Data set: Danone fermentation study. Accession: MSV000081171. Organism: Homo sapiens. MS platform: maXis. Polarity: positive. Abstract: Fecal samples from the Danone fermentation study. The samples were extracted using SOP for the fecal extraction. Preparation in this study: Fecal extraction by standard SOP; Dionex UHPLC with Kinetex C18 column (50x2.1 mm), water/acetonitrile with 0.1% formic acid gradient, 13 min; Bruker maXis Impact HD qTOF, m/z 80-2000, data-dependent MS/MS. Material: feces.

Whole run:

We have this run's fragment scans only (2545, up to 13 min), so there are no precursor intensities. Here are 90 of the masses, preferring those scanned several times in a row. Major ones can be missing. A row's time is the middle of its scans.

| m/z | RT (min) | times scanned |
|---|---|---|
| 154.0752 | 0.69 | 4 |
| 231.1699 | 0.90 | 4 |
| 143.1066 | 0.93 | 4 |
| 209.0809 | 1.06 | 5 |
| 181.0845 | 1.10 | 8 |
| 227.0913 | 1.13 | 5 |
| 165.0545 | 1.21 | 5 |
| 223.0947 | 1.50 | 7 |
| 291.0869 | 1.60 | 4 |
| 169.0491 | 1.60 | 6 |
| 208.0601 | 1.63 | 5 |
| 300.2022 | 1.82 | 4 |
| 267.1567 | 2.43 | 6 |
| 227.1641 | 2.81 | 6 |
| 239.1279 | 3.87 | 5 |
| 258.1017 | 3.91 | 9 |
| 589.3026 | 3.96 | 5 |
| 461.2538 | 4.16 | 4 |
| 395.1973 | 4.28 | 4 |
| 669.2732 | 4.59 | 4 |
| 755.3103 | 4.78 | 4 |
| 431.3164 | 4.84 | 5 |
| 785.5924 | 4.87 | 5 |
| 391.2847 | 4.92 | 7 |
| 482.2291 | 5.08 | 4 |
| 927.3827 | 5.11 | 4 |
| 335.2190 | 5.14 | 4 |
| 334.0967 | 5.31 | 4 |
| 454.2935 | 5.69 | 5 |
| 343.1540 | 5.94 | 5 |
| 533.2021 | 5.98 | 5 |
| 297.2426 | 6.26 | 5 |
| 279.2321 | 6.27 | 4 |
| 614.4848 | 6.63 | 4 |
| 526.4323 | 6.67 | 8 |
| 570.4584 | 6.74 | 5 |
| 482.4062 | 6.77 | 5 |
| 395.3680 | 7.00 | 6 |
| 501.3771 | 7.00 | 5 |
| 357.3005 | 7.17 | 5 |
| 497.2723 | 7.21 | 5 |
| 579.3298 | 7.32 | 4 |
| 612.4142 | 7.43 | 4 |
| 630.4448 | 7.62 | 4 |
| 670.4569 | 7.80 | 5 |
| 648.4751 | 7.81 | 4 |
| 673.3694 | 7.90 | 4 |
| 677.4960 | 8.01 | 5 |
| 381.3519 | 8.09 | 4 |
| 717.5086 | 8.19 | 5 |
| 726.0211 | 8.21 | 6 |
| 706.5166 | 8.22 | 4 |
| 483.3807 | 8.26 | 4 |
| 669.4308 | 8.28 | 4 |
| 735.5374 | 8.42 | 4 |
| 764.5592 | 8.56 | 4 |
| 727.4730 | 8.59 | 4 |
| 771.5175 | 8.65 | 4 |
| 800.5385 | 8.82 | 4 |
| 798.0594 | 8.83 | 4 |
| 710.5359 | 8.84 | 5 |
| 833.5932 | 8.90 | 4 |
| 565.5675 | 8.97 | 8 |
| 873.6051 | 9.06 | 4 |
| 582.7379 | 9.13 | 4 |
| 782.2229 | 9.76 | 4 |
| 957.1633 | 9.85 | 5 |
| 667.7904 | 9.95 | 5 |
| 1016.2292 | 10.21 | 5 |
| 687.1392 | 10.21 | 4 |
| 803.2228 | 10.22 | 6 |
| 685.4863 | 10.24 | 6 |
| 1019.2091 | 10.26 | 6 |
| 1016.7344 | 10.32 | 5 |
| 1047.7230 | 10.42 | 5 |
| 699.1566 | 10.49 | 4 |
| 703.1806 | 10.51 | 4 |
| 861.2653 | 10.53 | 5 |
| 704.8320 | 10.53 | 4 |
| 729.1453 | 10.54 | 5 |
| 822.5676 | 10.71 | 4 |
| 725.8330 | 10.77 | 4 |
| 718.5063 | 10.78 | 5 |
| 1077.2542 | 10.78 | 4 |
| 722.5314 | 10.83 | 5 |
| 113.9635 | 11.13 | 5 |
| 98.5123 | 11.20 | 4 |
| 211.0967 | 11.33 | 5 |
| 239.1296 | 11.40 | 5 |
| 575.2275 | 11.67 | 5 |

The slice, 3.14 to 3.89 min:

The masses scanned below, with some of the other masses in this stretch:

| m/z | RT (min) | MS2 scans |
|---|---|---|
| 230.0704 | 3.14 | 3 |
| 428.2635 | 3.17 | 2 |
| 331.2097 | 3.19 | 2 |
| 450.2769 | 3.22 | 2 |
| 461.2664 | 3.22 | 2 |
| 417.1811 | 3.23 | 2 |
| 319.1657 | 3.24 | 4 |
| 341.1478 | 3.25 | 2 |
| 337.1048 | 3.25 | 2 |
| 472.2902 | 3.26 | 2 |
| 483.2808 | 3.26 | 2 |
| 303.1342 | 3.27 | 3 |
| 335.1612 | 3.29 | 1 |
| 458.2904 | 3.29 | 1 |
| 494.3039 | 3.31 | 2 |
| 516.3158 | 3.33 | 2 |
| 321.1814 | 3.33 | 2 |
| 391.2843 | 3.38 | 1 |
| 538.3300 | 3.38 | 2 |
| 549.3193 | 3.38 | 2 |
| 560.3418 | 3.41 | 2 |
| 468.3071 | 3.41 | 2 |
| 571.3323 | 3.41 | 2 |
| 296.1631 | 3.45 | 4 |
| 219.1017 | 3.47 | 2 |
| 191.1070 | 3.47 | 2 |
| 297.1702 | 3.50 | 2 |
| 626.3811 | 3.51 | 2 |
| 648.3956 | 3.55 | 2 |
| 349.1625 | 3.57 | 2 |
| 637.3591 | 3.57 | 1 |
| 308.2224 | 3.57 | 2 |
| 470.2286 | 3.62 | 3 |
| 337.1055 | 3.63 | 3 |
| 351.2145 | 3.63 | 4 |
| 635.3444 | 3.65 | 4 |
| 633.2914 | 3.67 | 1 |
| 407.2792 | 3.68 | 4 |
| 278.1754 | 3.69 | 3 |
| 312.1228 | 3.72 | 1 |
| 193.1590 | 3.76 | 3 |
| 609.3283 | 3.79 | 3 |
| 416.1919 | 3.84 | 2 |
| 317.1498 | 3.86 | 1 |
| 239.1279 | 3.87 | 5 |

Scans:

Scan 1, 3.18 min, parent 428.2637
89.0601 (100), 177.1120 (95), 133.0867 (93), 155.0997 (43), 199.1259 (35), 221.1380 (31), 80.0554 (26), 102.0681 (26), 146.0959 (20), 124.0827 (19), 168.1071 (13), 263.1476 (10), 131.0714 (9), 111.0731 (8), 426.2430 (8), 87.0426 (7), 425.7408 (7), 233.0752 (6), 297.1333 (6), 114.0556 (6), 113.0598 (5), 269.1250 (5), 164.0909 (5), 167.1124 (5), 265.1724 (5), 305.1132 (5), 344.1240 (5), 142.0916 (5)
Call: Ion formula probably C22H38NO7+. A better scan would help confirm this. Estimated probability 0.81.
Peak assignments:
  m/z 89.0601 C4H9O2+
  m/z 113.0598 C6H9O2+
  m/z 114.0556 C5H8NO2+
  m/z 133.0867 C6H13O3+
  m/z 146.0959 C10H12N+
  m/z 164.0909 C6H14NO4+
  m/z 177.1120 C8H17O4+
  m/z 221.1380 C10H21O5+
  m/z 297.1333 C15H21O6+ (C7H17NO lost)

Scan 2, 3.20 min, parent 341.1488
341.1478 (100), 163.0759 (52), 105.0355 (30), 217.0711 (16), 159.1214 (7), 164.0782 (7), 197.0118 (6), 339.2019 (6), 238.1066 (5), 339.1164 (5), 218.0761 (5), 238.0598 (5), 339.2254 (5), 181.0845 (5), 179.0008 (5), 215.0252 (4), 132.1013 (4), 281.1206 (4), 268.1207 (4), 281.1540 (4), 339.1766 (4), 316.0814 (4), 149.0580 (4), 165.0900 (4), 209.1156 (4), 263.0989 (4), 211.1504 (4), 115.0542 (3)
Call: Ion formula probably C17H22N2NaO4+. Another ion of the same compound would help confirm this. Estimated probability 0.65.
Peak assignments:
  m/z 115.0542 C9H7+
  m/z 132.1013 C6H14NO2+
  m/z 149.0580 C7H10NaO2+ (C10H12N2O2 lost)
  m/z 163.0759 C10H11O2+ (C7H11N2NaO2 lost)
  m/z 181.0845 C8H14NaO3+ (C9H8N2O lost)
  m/z 209.1156 C10H18NaO3+ (C7H4N2O lost)
  m/z 217.0711 C10H12NNaO3+•
  m/z 238.0598 C13H11NaO3+•
  m/z 238.1066 C12H16NO4+ (C5H6NNa lost)
  m/z 341.1478 C17H22N2NaO4+ precursor

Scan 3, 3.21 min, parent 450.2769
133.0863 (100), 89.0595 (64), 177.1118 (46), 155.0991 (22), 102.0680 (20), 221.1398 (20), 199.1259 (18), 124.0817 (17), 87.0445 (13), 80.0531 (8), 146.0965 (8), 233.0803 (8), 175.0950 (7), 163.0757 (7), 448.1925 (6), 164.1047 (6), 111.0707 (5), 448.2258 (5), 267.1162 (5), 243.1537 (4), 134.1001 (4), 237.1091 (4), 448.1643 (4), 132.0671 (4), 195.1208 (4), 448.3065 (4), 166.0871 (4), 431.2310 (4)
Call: Small ions: 146.0965 C10H12N+, 133.0863 C6H13O3+, 89.0595 C4H9O2+, 87.0445 C4H7O2+.

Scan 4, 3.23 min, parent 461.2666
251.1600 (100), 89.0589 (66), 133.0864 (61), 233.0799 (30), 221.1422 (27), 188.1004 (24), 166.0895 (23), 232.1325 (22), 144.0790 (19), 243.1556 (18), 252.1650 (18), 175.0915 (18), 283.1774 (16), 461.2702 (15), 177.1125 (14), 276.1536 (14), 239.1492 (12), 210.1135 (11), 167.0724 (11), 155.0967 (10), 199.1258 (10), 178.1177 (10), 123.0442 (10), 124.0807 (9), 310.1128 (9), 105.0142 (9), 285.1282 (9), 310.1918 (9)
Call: Ion formula probably C25H37N2O6+. A better scan would help confirm this. Estimated probability 0.71.
Peak assignments:
  m/z 123.0442 C7H7O2+
  m/z 167.0724 C12H9N+•
  m/z 210.1135 C11H16NO3+
  m/z 232.1325 C14H18NO2+
  m/z 239.1492 C10H23O6+
  m/z 251.1600 C10H23N2O5+
  m/z 283.1774 C15H25NO4+•
  m/z 461.2702 C25H37N2O6+ precursor

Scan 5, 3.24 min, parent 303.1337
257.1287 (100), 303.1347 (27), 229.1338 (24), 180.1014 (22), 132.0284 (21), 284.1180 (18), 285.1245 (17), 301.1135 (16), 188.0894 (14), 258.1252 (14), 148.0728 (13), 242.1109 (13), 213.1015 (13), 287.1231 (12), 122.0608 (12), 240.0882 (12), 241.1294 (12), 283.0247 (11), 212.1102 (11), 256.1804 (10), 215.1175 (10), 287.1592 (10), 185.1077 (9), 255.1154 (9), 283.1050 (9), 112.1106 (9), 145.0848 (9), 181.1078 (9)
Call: Ion formula probably C16H19N2O4+. Estimated probability 0.88.
Peak assignments:
  m/z 122.0608 C7H8NO+ (C9H11NO3 lost)
  m/z 132.0284 C4H6NO4+ (C12H13N lost)
  m/z 180.1014 C10H14NO2+ (C6H5NO2 lost)
  m/z 185.1077 C12H13N2+ (C4H6O4 lost)
  m/z 213.1015 C13H13N2O+ (C3H6O3 lost)
  m/z 215.1175 C13H15N2O+ (C3H4O3 lost)
  m/z 229.1338 C14H17N2O+ (C2H2O3 lost)
  m/z 257.1287 C15H17N2O2+ (CH2O2 lost)
  m/z 285.1245 C16H17N2O3+ (H2O lost)
  m/z 303.1347 C16H19N2O4+ precursor

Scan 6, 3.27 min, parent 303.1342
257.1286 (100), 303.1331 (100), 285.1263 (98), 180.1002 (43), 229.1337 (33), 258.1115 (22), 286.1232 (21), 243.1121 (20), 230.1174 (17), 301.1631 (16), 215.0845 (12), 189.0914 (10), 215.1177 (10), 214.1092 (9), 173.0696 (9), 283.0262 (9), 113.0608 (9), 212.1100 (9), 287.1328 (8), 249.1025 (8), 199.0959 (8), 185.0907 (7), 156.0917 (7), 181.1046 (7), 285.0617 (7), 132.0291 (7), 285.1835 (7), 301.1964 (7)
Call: Likely formula C16H18N2O4 ([M+H]+, ion C16H19N2O4+).

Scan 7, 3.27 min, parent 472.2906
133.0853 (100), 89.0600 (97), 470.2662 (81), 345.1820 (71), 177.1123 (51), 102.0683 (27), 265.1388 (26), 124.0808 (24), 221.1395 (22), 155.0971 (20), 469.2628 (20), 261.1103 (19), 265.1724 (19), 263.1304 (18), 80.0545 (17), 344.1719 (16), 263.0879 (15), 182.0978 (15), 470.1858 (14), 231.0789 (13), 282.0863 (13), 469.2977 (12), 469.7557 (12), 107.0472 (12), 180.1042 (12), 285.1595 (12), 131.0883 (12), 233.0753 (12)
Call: Ion formula probably C24H42NO8+. A better scan would help confirm this.

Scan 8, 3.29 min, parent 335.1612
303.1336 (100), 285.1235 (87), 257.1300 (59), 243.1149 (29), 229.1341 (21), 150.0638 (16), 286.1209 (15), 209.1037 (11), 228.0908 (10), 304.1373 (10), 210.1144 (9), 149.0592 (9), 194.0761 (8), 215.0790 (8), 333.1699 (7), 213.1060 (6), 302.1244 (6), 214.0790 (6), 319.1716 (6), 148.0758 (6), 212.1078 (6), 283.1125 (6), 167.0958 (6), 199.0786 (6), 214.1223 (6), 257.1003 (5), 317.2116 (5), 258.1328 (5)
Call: Likely formula C17H22N2O5 ([M+H]+, ion C17H23N2O5+). Estimated probability 0.72.
Peak assignments:
  m/z 148.0758 C9H10NO+ (C8H13NO4 lost)
  m/z 149.0592 C9H9O2+ (C8H14N2O3 lost)
  m/z 212.1078 C14H14NO+ (C3H9NO4 lost)
  m/z 214.1223 C14H16NO+ (C3H7NO4 lost)
  m/z 229.1341 C14H17N2O+ (C3H6O4 lost)
  m/z 285.1235 C16H17N2O3+
  m/z 303.1336 C16H19N2O4+ (CH4O lost)

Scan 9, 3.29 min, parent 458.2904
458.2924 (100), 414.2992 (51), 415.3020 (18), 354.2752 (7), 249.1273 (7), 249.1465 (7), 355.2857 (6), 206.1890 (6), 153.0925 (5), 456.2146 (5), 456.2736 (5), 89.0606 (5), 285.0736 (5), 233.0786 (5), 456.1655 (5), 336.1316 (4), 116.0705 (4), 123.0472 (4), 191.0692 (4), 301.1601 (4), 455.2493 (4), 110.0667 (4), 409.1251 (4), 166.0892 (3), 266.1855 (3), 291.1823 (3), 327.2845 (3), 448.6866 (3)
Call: Ion formula probably C27H40NO5+.

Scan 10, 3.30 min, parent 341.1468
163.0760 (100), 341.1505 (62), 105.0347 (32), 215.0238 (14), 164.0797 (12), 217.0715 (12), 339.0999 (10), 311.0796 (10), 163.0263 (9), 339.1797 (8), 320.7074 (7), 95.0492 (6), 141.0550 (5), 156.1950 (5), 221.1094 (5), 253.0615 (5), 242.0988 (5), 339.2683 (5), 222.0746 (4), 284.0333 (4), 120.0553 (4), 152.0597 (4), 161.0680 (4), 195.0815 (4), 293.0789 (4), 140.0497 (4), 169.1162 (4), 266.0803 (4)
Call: Small ions: 141.0550 C7H9O3+, 95.0492 C6H7O+.

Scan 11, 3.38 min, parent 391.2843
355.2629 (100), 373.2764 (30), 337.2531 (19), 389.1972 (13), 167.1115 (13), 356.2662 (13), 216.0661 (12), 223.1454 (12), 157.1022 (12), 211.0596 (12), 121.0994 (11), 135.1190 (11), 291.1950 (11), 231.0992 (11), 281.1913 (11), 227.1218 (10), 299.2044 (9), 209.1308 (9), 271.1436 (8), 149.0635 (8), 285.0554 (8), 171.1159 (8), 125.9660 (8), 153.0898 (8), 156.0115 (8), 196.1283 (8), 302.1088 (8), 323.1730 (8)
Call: Ion formula C24H39O4+; adduct and structure open.

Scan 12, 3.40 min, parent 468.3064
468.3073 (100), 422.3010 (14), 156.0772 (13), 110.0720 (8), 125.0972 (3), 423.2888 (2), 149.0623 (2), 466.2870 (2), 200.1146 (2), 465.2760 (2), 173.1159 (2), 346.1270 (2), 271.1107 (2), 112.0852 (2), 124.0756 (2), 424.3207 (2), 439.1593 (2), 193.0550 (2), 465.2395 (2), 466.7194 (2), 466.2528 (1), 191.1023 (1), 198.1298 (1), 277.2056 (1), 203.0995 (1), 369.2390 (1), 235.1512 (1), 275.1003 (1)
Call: Ion formula probably C24H42N3O6+. Estimated probability 0.69.
Peak assignments:
  m/z 110.0720 C5H8N3+
  m/z 124.0756 C7H10NO+
  m/z 156.0772 C6H10N3O2+
  m/z 191.1023 C7H15N2O4+
  m/z 369.2390 C19H33N2O5+ (C5H9NO lost)
  m/z 422.3010 C23H40N3O4+ (CH2O2 lost)
  m/z 468.3073 C24H42N3O6+ precursor

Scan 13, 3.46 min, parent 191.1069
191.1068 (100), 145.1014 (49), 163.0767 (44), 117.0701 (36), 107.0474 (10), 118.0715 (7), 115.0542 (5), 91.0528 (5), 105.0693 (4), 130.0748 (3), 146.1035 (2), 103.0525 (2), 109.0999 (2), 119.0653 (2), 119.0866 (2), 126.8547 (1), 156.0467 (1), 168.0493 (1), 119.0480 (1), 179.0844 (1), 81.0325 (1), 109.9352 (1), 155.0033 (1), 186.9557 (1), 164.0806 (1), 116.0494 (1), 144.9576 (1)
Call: Ion formula C12H15O2+; adduct and structure open. A better scan would help confirm this. Estimated probability 0.95.
Peak assignments:
  m/z 105.0693 C8H9+ (C4H6O2 lost)
  m/z 115.0542 C9H7+ (C3H8O2 lost)
  m/z 117.0701 C9H9+ (C3H6O2 lost)
  m/z 145.1014 C11H13+ (CH2O2 lost)
  m/z 191.1068 C12H15O2+ precursor

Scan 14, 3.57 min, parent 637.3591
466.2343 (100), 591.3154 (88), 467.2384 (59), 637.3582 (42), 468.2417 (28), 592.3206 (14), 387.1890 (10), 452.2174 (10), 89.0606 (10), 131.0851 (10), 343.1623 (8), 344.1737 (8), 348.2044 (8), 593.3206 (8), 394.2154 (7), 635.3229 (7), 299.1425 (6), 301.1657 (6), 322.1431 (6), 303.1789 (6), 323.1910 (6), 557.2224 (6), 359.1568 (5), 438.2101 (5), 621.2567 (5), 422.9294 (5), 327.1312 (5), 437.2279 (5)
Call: Ion formula probably C35H49N4O7+.

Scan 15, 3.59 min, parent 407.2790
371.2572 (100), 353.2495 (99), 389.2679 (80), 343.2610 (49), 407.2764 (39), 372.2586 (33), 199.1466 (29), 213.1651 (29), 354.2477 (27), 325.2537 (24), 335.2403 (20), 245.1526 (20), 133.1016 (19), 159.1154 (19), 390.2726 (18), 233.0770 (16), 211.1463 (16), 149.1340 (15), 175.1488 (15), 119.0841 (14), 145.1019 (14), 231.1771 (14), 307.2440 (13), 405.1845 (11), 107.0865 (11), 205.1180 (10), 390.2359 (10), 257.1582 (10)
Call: Ion formula C24H39O5+; adduct and structure open. A better scan would help confirm this.

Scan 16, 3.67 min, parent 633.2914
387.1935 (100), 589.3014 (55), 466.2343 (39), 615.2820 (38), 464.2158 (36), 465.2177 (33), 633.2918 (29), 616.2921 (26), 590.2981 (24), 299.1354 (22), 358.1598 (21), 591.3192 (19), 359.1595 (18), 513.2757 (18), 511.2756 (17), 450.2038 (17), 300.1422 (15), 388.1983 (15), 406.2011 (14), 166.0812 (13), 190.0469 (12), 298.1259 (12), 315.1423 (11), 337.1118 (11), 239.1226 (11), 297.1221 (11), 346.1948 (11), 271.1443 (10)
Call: Losses from the precursor: H2O to 615.2820, CO2 to 589.3014. Ranked ion formulas (unconfirmed): C34H41N4O8+, score 0.17.

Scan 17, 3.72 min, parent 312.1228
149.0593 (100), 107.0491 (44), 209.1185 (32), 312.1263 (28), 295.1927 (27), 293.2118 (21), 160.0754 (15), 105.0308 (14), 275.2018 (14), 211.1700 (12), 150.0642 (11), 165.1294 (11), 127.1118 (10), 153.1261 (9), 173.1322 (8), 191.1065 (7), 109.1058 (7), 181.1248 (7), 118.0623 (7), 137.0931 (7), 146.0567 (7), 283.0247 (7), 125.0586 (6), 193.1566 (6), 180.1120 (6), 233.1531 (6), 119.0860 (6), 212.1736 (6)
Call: Likely formula C18H17NO4 ([M+H]+, ion C18H18NO4+). Estimated probability 0.77.
Peak assignments:
  m/z 107.0491 C7H7O+
  m/z 119.0860 C9H11+ (C9H7NO4 lost)
  m/z 149.0593 C9H9O2+ (C9H9NO2 lost)
  m/z 160.0754 C10H10NO+ (C8H8O3 lost)
  m/z 191.1065 C12H15O2+ (C6H3NO2 lost)
  m/z 312.1263 C18H18NO4+ precursor

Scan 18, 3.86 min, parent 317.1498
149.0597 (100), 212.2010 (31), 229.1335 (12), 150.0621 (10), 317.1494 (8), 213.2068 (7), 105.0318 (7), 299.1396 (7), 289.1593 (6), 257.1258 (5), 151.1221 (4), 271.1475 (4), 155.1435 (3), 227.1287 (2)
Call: Ion formula probably C17H21N2O4+. The call may need more than this one scan. Estimated probability 0.55.
Peak assignments:
  m/z 149.0597 C9H9O2+ (C8H12N2O2 lost)
  m/z 151.1221 C9H15N2+ (C8H6O4 lost)
  m/z 229.1335 C14H17N2O+ (C3H4O3 lost)
  m/z 299.1396 C17H19N2O3+ (H2O lost)
  m/z 317.1494 C17H21N2O4+ precursor

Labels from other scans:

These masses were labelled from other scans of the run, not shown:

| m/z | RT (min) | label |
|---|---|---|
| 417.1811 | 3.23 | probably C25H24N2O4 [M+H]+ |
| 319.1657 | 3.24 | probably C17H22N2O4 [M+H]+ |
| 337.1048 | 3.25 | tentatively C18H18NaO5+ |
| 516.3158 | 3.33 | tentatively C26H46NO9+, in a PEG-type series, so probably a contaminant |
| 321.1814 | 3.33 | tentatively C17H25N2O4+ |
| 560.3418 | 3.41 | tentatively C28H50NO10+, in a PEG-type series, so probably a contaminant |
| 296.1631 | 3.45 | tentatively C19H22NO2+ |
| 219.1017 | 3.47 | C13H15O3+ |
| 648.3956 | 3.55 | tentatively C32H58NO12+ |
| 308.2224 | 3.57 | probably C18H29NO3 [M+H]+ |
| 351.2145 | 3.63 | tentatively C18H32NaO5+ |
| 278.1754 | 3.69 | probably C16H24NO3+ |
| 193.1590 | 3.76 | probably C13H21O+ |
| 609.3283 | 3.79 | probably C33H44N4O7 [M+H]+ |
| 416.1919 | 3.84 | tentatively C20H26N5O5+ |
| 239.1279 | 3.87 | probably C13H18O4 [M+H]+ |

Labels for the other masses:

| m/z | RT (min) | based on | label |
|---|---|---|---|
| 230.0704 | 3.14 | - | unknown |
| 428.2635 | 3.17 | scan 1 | tentatively C22H38NO7+, in a PEG-type series, so probably a contaminant |
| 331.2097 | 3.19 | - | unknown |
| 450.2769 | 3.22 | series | likely an ethoxylated polymer, in a series 44.026 Da apart in neutral mass |
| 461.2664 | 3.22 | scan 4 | tentatively C25H37N2O6+ |
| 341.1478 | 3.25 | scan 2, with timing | probably [M+Na]+ of the molecule that gives 319.1657 (C17H22N2O4) |
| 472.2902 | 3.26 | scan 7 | tentatively C24H42NO8+, in a PEG-type series, so probably a contaminant |
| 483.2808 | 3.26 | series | likely an ethoxylated polymer, in a series 44.026 Da apart in neutral mass |
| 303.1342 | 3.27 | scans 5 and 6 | probably C16H18N2O4 [M+H]+ |
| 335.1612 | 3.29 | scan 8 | probably C17H22N2O5 [M+H]+ |
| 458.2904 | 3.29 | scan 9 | tentatively C27H40NO5+ |
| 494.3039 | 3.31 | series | likely an ethoxylated polymer, in a series 44.026 Da apart in neutral mass |
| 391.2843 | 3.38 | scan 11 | probably C24H39O4+ |
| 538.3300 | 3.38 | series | likely an ethoxylated polymer, in a series 44.026 Da apart in neutral mass |
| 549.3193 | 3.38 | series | likely an ethoxylated polymer, in a series 44.026 Da apart in neutral mass |
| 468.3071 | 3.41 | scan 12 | tentatively C24H42N3O6+ |
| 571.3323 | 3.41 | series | likely an ethoxylated polymer, in a series 44.026 Da apart in neutral mass |
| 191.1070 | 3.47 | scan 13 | probably C12H15O2+ |
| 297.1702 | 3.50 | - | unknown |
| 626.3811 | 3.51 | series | likely an ethoxylated polymer, in a series 44.026 Da apart in neutral mass |
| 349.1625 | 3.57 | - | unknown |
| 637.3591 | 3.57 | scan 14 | tentatively C35H49N4O7+ |
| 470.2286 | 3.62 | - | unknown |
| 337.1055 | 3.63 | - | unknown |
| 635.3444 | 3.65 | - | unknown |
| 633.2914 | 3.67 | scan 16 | unknown |
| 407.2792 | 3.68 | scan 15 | probably C24H39O5+ |
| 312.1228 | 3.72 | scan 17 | probably C18H17NO4 [M+H]+ |
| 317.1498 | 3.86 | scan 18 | tentatively C17H21N2O4+ |

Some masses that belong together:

- At 3.24 min, 2 masses probably come from one molecule, C17H22N2O4: 319.1657 [M+H]+ and 341.1478 [M+Na]+.